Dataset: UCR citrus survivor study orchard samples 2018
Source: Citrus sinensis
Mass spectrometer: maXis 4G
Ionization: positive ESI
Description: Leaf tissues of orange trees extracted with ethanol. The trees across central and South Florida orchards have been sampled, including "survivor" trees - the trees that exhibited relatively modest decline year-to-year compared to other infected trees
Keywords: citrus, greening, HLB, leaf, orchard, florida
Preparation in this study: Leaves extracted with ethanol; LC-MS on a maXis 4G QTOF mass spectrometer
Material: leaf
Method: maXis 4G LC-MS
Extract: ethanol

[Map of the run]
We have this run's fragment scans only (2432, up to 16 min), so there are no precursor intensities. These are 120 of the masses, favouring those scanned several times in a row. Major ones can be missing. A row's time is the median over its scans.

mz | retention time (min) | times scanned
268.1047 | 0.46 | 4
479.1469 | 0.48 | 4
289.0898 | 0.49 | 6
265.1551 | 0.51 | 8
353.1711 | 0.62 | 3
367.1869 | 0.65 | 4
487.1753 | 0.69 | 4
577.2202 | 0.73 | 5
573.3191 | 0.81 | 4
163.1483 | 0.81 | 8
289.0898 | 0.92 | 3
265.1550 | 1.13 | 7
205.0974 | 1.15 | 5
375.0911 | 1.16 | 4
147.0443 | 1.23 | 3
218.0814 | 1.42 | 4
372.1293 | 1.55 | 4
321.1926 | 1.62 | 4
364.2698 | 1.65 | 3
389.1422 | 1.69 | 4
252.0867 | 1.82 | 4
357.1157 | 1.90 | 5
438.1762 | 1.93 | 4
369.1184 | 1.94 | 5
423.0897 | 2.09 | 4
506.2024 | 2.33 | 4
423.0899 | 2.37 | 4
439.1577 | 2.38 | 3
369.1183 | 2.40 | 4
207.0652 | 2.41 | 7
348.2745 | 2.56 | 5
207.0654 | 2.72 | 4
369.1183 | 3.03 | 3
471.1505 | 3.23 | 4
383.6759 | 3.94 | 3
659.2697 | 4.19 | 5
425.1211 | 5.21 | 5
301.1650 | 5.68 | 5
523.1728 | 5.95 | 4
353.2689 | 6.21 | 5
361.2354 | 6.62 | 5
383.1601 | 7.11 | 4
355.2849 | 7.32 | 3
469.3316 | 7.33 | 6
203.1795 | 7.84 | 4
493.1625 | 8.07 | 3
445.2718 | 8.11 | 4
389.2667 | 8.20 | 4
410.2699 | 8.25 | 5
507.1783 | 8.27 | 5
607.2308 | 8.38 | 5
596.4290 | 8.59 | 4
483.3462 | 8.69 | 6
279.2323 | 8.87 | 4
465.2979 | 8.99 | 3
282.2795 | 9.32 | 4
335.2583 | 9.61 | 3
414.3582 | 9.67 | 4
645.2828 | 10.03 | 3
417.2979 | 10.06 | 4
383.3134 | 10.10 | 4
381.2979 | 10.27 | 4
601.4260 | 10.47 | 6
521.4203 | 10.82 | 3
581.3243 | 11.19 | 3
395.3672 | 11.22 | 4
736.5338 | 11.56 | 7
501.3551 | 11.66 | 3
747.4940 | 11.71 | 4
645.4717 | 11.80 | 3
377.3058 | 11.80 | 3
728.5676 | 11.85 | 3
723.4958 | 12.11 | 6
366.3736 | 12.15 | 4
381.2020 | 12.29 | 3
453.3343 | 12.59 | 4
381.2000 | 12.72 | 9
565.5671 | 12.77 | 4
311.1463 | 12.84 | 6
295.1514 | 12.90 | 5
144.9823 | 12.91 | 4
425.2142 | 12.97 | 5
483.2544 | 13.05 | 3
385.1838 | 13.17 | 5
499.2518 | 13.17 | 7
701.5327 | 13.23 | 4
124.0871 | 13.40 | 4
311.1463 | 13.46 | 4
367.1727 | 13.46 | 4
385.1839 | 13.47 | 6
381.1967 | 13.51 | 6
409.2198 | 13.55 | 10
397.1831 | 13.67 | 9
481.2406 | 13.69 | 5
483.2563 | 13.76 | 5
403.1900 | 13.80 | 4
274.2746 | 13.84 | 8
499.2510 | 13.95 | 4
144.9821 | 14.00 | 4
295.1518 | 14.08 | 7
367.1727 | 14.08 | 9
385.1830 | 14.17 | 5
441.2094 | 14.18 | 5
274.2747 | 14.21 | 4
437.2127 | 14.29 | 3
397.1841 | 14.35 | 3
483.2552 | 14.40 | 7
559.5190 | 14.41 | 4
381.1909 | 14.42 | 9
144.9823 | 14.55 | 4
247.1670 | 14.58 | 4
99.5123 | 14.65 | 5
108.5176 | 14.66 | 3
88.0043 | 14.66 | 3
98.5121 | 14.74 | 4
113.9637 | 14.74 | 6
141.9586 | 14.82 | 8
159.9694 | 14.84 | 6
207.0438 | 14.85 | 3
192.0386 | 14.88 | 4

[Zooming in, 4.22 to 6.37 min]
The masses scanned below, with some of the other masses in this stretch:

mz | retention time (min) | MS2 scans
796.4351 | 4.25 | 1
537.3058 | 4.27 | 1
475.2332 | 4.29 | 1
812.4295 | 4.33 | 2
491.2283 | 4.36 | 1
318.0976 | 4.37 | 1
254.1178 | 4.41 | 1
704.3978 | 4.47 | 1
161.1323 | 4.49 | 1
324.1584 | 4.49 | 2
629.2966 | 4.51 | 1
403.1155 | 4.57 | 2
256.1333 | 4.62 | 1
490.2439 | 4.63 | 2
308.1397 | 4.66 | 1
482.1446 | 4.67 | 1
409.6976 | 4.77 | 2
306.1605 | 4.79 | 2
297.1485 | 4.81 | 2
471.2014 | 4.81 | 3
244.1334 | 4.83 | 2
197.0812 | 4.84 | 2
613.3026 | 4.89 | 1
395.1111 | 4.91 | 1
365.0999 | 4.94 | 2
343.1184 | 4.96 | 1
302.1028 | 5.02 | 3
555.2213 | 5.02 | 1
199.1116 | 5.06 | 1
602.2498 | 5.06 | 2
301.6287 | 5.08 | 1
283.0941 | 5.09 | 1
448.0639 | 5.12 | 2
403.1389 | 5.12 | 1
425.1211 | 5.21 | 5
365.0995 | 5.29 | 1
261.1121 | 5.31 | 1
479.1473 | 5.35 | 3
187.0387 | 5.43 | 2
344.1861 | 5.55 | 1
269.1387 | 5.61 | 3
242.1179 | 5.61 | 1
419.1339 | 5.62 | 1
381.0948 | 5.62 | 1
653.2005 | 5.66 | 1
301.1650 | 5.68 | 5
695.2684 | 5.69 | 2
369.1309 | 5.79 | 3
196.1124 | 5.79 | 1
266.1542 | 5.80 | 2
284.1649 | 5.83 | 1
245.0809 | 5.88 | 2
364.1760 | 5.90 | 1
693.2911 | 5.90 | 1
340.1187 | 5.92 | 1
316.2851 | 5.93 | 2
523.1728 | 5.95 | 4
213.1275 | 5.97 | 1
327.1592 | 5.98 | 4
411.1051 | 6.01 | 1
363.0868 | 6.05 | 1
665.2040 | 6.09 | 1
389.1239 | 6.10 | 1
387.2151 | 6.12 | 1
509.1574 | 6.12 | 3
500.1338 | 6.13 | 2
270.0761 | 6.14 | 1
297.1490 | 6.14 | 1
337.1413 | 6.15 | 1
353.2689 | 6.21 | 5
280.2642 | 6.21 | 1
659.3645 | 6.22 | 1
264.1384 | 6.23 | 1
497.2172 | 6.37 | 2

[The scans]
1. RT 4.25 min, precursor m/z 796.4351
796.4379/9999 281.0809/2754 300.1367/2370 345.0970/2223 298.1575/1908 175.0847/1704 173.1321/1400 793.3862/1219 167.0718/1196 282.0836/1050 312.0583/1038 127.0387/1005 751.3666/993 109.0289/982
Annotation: By mass alone: 173.1321 C13H17+, 127.0387 C6H7O3+, 109.0289 C6H5O2+. No confident formula. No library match.

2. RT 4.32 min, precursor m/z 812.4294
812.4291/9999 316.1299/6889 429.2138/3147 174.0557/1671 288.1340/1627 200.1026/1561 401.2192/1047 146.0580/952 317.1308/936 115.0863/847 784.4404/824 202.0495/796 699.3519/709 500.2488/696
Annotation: By mass alone: 115.0863 C5H11N2O+. No confident formula. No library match.

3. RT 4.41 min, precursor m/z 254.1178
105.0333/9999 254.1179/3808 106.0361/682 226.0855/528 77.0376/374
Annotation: The ion is C16H16NO2+. (p = 0.98).
Peak formulas, by exact mass: 254.1179 = precursor; 226.0855 = C14H12NO2+ (loss of C2H4); 105.0333 = C7H5O+ (loss of C9H11NO)

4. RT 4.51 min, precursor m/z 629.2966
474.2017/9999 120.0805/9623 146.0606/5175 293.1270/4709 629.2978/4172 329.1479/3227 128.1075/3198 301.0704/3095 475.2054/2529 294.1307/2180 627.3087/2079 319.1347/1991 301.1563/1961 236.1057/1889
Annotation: By mass alone: 120.0805 C8H10N+. No confident formula. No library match.

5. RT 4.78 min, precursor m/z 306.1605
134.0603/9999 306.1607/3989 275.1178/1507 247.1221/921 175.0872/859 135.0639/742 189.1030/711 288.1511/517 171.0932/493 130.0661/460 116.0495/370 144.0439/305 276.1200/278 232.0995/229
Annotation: C19H20N3O+; most likely C19H19N3O as [M+H]+. No structure assigned. (p = 1.00).
Peak formulas, by exact mass: 306.1607 = precursor; 275.1178 = C18H15N2O+ (loss of CH5N); 247.1221 = C17H15N2+ (loss of C2H5NO); 189.1030 = C11H13N2O+ (loss of C8H7N); 175.0872 = C10H11N2O+ (loss of C9H9N); 134.0603 = C8H8NO+ (loss of C11H12N2); 130.0661 = C9H8N+ (loss of C10H12N2O)

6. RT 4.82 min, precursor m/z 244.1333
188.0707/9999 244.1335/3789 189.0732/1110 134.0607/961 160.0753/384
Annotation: C15H18NO2+; most likely C15H17NO2 as [M+H]+. No structure assigned. (p = 0.99). Class: Quinolines and derivatives.
Chance of each structure for C15H17NO2 [M+H]+: 20% Cn1c(=O)c2c(c3ccccc31)OC(C)(C)CC2; 80% other
Peak formulas, by exact mass: 244.1335 = precursor; 188.0707 = C11H10NO2+ (loss of C4H8); 134.0607 = C8H8NO+ (loss of C7H10O)

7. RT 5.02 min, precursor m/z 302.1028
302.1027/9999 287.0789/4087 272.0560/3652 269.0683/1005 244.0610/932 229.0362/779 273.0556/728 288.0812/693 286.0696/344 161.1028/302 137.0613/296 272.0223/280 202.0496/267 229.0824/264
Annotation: C16H16NO5+; most likely C16H15NO5 as [M+H]+. No structure assigned. (p = 0.94).
Peak formulas, by exact mass: 302.1027 = precursor; 287.0789 = C15H13NO5+•; 272.0560 = C14H10NO5+ (loss of C2H6); 269.0683 = C15H11NO4+•; 244.0610 = C13H10NO4+ (loss of C3H6O); 229.0362 = C12H7NO4+•; 202.0496 = C11H8NO3+ (loss of C5H8O2)

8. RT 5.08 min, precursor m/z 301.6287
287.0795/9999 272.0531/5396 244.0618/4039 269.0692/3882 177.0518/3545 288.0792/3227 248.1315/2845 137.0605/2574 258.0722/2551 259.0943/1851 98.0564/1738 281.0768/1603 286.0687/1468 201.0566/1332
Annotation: No confident formula. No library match.

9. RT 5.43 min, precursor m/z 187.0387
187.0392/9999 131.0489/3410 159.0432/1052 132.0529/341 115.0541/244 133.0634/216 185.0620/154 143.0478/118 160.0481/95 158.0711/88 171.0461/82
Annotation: [M+H]+ of angelicin (C11H6O3); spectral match. O=c1ccc2ccc3occc3c2o1 The spectrum does not separate it from Psoralen (O=c1ccc2cc3ccoc3cc2o1). Class: Phenylpropanoids and polyketides / Coumarins and derivatives.
Peak formulas, by exact mass: 187.0392 = precursor; 159.0432 = C10H7O2+ (loss of CO); 131.0489 = C9H7O+ (loss of C2O2); 115.0541 = C9H7+ (loss of C2O3)

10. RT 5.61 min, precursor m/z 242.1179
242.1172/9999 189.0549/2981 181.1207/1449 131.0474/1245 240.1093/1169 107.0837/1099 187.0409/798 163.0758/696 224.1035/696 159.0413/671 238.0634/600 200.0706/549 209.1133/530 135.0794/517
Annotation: The ion is C15H16NO2+.

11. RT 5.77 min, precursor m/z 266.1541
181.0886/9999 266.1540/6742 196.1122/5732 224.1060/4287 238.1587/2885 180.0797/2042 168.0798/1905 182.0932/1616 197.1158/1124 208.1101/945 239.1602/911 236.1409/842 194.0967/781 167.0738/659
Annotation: The ion is C18H20NO+. (p = 1.00).
Peak formulas, by exact mass: 266.1540 = precursor; 238.1587 = C17H20N+ (loss of CO); 224.1060 = C15H14NO+ (loss of C3H6); 196.1122 = C14H14N+ (loss of C4H6O); 194.0967 = C14H12N+ (loss of C4H8O); 181.0886 = C13H11N+•; 180.0797 = C13H10N+ (loss of C5H10O); 168.0798 = C12H10N+ (loss of C6H10O)

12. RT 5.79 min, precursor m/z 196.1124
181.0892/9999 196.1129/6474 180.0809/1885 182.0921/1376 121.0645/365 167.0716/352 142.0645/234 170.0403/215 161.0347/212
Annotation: C14H14N+; most likely C14H13N as [M+H]+. No structure assigned. (p = 0.95).
Peak formulas, by exact mass: 196.1129 = precursor; 181.0892 = C13H11N+•; 180.0809 = C13H10N+ (loss of CH4)

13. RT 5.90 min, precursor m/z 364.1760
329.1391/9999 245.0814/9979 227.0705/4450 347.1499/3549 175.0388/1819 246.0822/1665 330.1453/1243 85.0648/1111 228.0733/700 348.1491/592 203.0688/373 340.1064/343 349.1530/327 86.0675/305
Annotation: Tentatively CC(C)CC(=O)OC1C(O)c2c(ccc3ccc(=O)oc23)OC1(C)C or a related isomer (C19H22O6, [M+NH4]+). (p = 0.51). Class: Coumarins and derivatives.
Chance of each structure for C19H22O6 [M+NH4]+: 34% CC(C)CC(=O)OC1C(O)c2c(ccc3ccc(=O)oc23)OC1(C)C; 8% CC(C)CC(=O)OC1c2c(ccc3ccc(=O)oc23)OC(C)(C)C1O; 6% CCC(C)C(=O)OC1C(O)c2c(ccc3ccc(=O)oc23)OC1(C)C; 3% CCC(C)C(=O)OC1c2c(ccc3ccc(=O)oc23)OC(C)(C)C1O; 49% other
Peak formulas, by exact mass: 347.1499 = C19H23O6+ (loss of NH3); 329.1391 = C19H21O5+ (loss of H2O + NH3); 245.0814 = C14H13O4+ (loss of C5H13NO2); 175.0388 = C10H7O3+ (loss of C9H19NO3); 85.0648 = C5H9O+

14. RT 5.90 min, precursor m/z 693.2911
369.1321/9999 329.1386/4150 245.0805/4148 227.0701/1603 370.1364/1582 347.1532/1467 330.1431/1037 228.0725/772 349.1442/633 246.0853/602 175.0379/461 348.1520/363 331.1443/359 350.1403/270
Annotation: Elutes with scan 13, and together they fit one molecule, C19H22O6, as [M+NH4]+ there and [2M+H]+ here. That would make the ion C38H45O12+.
Peak formulas, by exact mass: 369.1321 = C21H21O6+; 349.1442 = C22H21O4+; 329.1386 = C19H21O5+; 245.0805 = C14H13O4+; 227.0701 = C14H11O3+; 175.0379 = C10H7O3+

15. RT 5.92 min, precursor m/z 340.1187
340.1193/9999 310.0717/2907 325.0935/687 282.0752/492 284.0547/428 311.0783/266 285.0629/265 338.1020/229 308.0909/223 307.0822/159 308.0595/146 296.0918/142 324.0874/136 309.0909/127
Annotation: C19H18NO5+; most likely C19H17NO5 as [M+H]+. No structure assigned. (p = 0.96). Class: Quinolines and derivatives.
Chance of each structure for C19H17NO5 [M+H]+: 20% COc1c(O)ccc2c(=O)c3c(O)cc4c(c3[nH]c12)C=CC(C)(C)O4; 5% Citracridone III, Cn1c2c(O)c(O)ccc2c(=O)c2c(O)cc3c(c21)C=CC(C)(C)O3; 75% other
Peak formulas, by exact mass: 340.1193 = precursor; 325.0935 = C18H15NO5+•; 324.0874 = C18H14NO5+ (loss of CH4); 310.0717 = C17H12NO5+ (loss of C2H6); 308.0909 = C18H14NO4+ (loss of CH4O); 296.0918 = C17H14NO4+ (loss of C2H4O); 284.0547 = C15H10NO5+ (loss of C4H8); 282.0752 = C16H12NO4+ (loss of C3H6O)

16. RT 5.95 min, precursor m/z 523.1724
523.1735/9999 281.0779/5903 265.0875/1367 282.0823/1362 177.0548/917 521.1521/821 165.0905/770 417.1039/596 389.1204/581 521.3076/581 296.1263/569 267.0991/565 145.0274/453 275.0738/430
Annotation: C30H28NaO7+; most likely C30H28O7 as [M+Na]+. No structure assigned. A better scan would help confirm this. (p = 0.77).
Peak formulas, by exact mass: 523.1735 = precursor; 281.0779 = C15H14NaO4+; 267.0991 = C15H16NaO3+; 177.0548 = C10H9O3+; 165.0905 = C10H13O2+; 145.0274 = C9H5O2+

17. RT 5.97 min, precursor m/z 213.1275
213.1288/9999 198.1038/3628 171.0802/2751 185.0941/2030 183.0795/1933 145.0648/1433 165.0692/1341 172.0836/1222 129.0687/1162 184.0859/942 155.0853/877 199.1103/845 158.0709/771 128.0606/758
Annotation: The ion is C15H17O+. (p = 1.00).
Peak formulas, by exact mass: 213.1288 = precursor; 198.1038 = C14H14O+•; 183.0795 = C13H11O+ (loss of C2H6); 171.0802 = C12H11O+ (loss of C3H6); 165.0692 = C13H9+; 155.0853 = C12H11+ (loss of C3H6O); 145.0648 = C10H9O+ (loss of C5H8)

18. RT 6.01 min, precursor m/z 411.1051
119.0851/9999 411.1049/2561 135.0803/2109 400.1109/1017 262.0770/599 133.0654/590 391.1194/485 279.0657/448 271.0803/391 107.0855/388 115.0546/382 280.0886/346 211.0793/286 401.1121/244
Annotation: Best ion formula, uncertain: C20H20NaO8+. (p = 0.66).
Peak formulas, by exact mass: 411.1049 = precursor; 279.0657 = C17H11O4+; 135.0803 = C9H11O+; 133.0654 = C9H9O+; 119.0851 = C9H11+

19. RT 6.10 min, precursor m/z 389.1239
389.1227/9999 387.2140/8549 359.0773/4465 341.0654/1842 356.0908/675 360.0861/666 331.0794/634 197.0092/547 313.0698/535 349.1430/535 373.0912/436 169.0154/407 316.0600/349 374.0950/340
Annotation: Best ion formula, uncertain: C20H21O8+. A better scan would help confirm this.

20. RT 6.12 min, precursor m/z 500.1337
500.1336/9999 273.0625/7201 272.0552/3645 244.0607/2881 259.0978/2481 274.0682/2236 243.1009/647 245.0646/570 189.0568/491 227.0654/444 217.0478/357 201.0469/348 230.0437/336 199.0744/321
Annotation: C28H22NO8+; most likely C28H21NO8 as [M+H]+. No structure assigned. (p = 0.97).
Chance of each structure for C28H21NO8 [M+H]+: 6% COc1cc(O)c2c(=O)c3ccc(O)c(OC4=CC(C)(C)Oc5ccc6ccc(=O)oc6c54)c3[nH]c2c1 (in silico); 4% Cn1c2cc(O)cc(O)c2c(=O)c2ccc3c(c21)OCC(C)(C=Cc1c(O)ccc2ccc(=O)oc12)O3 (in silico); 90% other
Peak formulas, by exact mass: 500.1336 = precursor; 273.0625 = C14H11NO5+•; 272.0552 = C14H10NO5+; 244.0607 = C13H10NO4+; 243.1009 = C15H15O3+; 199.0744 = C13H11O2+

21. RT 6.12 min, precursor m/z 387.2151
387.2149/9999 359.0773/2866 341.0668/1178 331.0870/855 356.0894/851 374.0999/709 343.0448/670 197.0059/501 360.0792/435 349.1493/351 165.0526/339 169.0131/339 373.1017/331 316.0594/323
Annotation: Best ion formula, uncertain: C21H32NaO5+. A better scan would help confirm this.

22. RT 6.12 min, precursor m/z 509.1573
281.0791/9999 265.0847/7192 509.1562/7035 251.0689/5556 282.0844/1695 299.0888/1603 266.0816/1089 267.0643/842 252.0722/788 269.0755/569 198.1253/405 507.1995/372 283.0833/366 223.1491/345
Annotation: C29H26NaO7+; most likely C29H26O7 as [M+Na]+. No structure assigned.

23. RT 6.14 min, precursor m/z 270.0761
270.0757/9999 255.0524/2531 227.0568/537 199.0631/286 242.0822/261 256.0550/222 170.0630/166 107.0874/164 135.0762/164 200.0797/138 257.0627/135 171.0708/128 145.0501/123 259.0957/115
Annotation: C15H12NO4+; most likely C15H11NO4 as [M+H]+. No structure assigned. A better scan would help confirm this. (p = 0.76).
Peak formulas, by exact mass: 270.0757 = precursor; 255.0524 = C14H9NO4+•; 227.0568 = C13H9NO3+•; 199.0631 = C12H9NO2+•

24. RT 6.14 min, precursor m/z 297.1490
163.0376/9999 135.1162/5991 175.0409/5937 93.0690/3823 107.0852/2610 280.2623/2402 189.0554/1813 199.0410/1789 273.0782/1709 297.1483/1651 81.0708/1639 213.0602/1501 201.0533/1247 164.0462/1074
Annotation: The ion is C19H21O3+. A better scan would help confirm this.

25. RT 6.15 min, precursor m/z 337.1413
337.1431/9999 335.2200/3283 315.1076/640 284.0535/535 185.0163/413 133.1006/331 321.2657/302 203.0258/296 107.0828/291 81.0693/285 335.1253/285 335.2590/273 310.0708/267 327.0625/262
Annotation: By mass alone: 133.1006 C10H13+. No confident formula. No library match.

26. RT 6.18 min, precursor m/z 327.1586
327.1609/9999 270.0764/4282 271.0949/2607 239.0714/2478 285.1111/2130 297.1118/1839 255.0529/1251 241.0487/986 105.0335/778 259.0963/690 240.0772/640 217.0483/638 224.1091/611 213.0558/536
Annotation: Mass differences fit C3H6 to 285.1111, C4H8 to 271.0949, C5H8 to 259.0963. No confident formula. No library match.

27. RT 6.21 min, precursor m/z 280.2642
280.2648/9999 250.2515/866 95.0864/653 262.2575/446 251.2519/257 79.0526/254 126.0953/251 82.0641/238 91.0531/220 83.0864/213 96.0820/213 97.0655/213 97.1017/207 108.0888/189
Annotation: Best ion formula, uncertain: C18H34NO+.

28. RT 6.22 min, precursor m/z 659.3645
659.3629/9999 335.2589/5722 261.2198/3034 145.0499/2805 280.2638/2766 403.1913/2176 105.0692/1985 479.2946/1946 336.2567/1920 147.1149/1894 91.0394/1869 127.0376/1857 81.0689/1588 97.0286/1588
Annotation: Best ion formula, uncertain: C33H55O13+.

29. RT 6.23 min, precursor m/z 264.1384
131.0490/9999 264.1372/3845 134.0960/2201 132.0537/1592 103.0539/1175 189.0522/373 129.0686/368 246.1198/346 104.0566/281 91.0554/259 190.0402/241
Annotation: Tentative formulas, best first: C18H18NO+ 0.84. If C18H18NO+: assigned ions: 134.0960 C9H12N+, 131.0490 C9H7O+, 103.0539 C8H7+. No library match.

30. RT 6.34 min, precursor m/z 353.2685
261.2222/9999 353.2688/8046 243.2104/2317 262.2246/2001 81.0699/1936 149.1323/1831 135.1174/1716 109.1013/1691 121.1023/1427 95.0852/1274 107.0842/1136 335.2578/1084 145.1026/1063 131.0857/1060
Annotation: The ion is C21H37O4+.

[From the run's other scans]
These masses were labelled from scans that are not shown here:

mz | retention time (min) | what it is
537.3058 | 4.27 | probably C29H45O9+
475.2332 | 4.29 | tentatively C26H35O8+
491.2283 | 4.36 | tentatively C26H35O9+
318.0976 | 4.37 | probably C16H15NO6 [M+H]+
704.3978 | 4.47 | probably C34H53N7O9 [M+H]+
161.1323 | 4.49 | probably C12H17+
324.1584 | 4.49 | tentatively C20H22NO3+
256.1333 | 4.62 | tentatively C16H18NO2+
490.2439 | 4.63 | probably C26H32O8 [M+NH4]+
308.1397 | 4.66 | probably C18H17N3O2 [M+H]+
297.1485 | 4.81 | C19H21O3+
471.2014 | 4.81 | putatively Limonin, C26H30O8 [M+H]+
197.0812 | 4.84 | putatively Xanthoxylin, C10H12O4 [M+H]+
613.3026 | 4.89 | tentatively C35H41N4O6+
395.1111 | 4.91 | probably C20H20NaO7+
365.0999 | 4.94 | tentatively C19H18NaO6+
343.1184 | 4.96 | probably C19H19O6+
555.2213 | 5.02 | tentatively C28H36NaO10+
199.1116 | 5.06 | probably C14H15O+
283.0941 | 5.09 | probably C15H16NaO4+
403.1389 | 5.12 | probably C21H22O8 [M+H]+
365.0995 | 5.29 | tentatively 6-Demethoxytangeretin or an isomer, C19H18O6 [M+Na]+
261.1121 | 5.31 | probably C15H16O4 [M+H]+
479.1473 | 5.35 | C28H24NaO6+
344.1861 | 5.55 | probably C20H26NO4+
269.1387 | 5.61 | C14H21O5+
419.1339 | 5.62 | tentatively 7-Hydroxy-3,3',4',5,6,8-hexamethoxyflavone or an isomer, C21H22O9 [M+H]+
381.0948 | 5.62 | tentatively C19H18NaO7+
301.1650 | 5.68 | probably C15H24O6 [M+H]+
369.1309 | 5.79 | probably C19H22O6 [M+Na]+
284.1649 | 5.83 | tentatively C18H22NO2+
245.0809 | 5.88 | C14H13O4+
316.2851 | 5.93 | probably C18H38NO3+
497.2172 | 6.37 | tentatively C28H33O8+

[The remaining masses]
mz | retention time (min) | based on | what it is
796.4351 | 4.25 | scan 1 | unlabelled
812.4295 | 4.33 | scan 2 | unlabelled
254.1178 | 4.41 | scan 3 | C16H16NO2+
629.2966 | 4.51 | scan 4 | unlabelled
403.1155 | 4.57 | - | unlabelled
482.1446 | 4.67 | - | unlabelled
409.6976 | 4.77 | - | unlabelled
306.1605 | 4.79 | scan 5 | probably C19H19N3O [M+H]+
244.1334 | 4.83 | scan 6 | probably C15H17NO2 [M+H]+
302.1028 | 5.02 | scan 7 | probably C16H15NO5 [M+H]+
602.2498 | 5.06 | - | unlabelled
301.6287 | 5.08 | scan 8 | unlabelled
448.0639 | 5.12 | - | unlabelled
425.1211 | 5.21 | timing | probably [M+Na]+ of the molecule that gives 403.1389 (C21H22O8)
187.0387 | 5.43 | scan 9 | putatively angelicin or an isomer, C11H6O3 [M+H]+
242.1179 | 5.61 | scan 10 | probably C15H16NO2+
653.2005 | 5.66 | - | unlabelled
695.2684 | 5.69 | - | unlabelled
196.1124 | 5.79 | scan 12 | probably C14H13N [M+H]+
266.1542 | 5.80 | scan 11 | C18H20NO+
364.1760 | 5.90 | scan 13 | tentatively CC(C)CC(=O)OC1C(O)c2c(ccc3ccc(=O)oc23)OC1(C)C or an isomer, C19H22O6 [M+NH4]+
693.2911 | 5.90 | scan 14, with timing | probably [2M+H]+ of the molecule that gives 364.1760 (C19H22O6)
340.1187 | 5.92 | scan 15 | probably C19H17NO5 [M+H]+
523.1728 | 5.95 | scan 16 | probably C30H28O7 [M+Na]+
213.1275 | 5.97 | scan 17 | C15H17O+
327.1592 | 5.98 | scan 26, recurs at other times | unlabelled (perhaps background, or a peak's tail)
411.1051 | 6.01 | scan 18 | tentatively C20H20NaO8+
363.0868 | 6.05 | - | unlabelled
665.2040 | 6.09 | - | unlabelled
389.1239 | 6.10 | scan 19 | tentatively C20H21O8+
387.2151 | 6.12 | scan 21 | tentatively C21H32NaO5+
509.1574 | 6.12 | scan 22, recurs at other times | probably C29H26O7 [M+Na]+ (perhaps background, or a peak's tail)
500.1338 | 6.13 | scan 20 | probably C28H21NO8 [M+H]+
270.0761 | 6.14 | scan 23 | probably C15H11NO4 [M+H]+
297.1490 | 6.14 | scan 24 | probably C19H21O3+
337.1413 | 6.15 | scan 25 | unlabelled
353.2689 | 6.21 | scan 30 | probably C21H37O4+
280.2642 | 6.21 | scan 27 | tentatively C18H34NO+
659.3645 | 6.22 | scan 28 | tentatively C33H55O13+
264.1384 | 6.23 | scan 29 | unlabelled

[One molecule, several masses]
- At 5.12 min, 2 masses probably come from one molecule, C21H22O8: 403.1389 [M+H]+ and 425.1211 [M+Na]+.
- At 5.90 min, 2 masses probably come from one molecule, tentatively CC(C)CC(=O)OC1C(O)c2c(ccc3ccc(=O)oc23)OC1(C)C or an isomer (C19H22O6): 364.1760 [M+NH4]+ and 693.2911 [2M+H]+.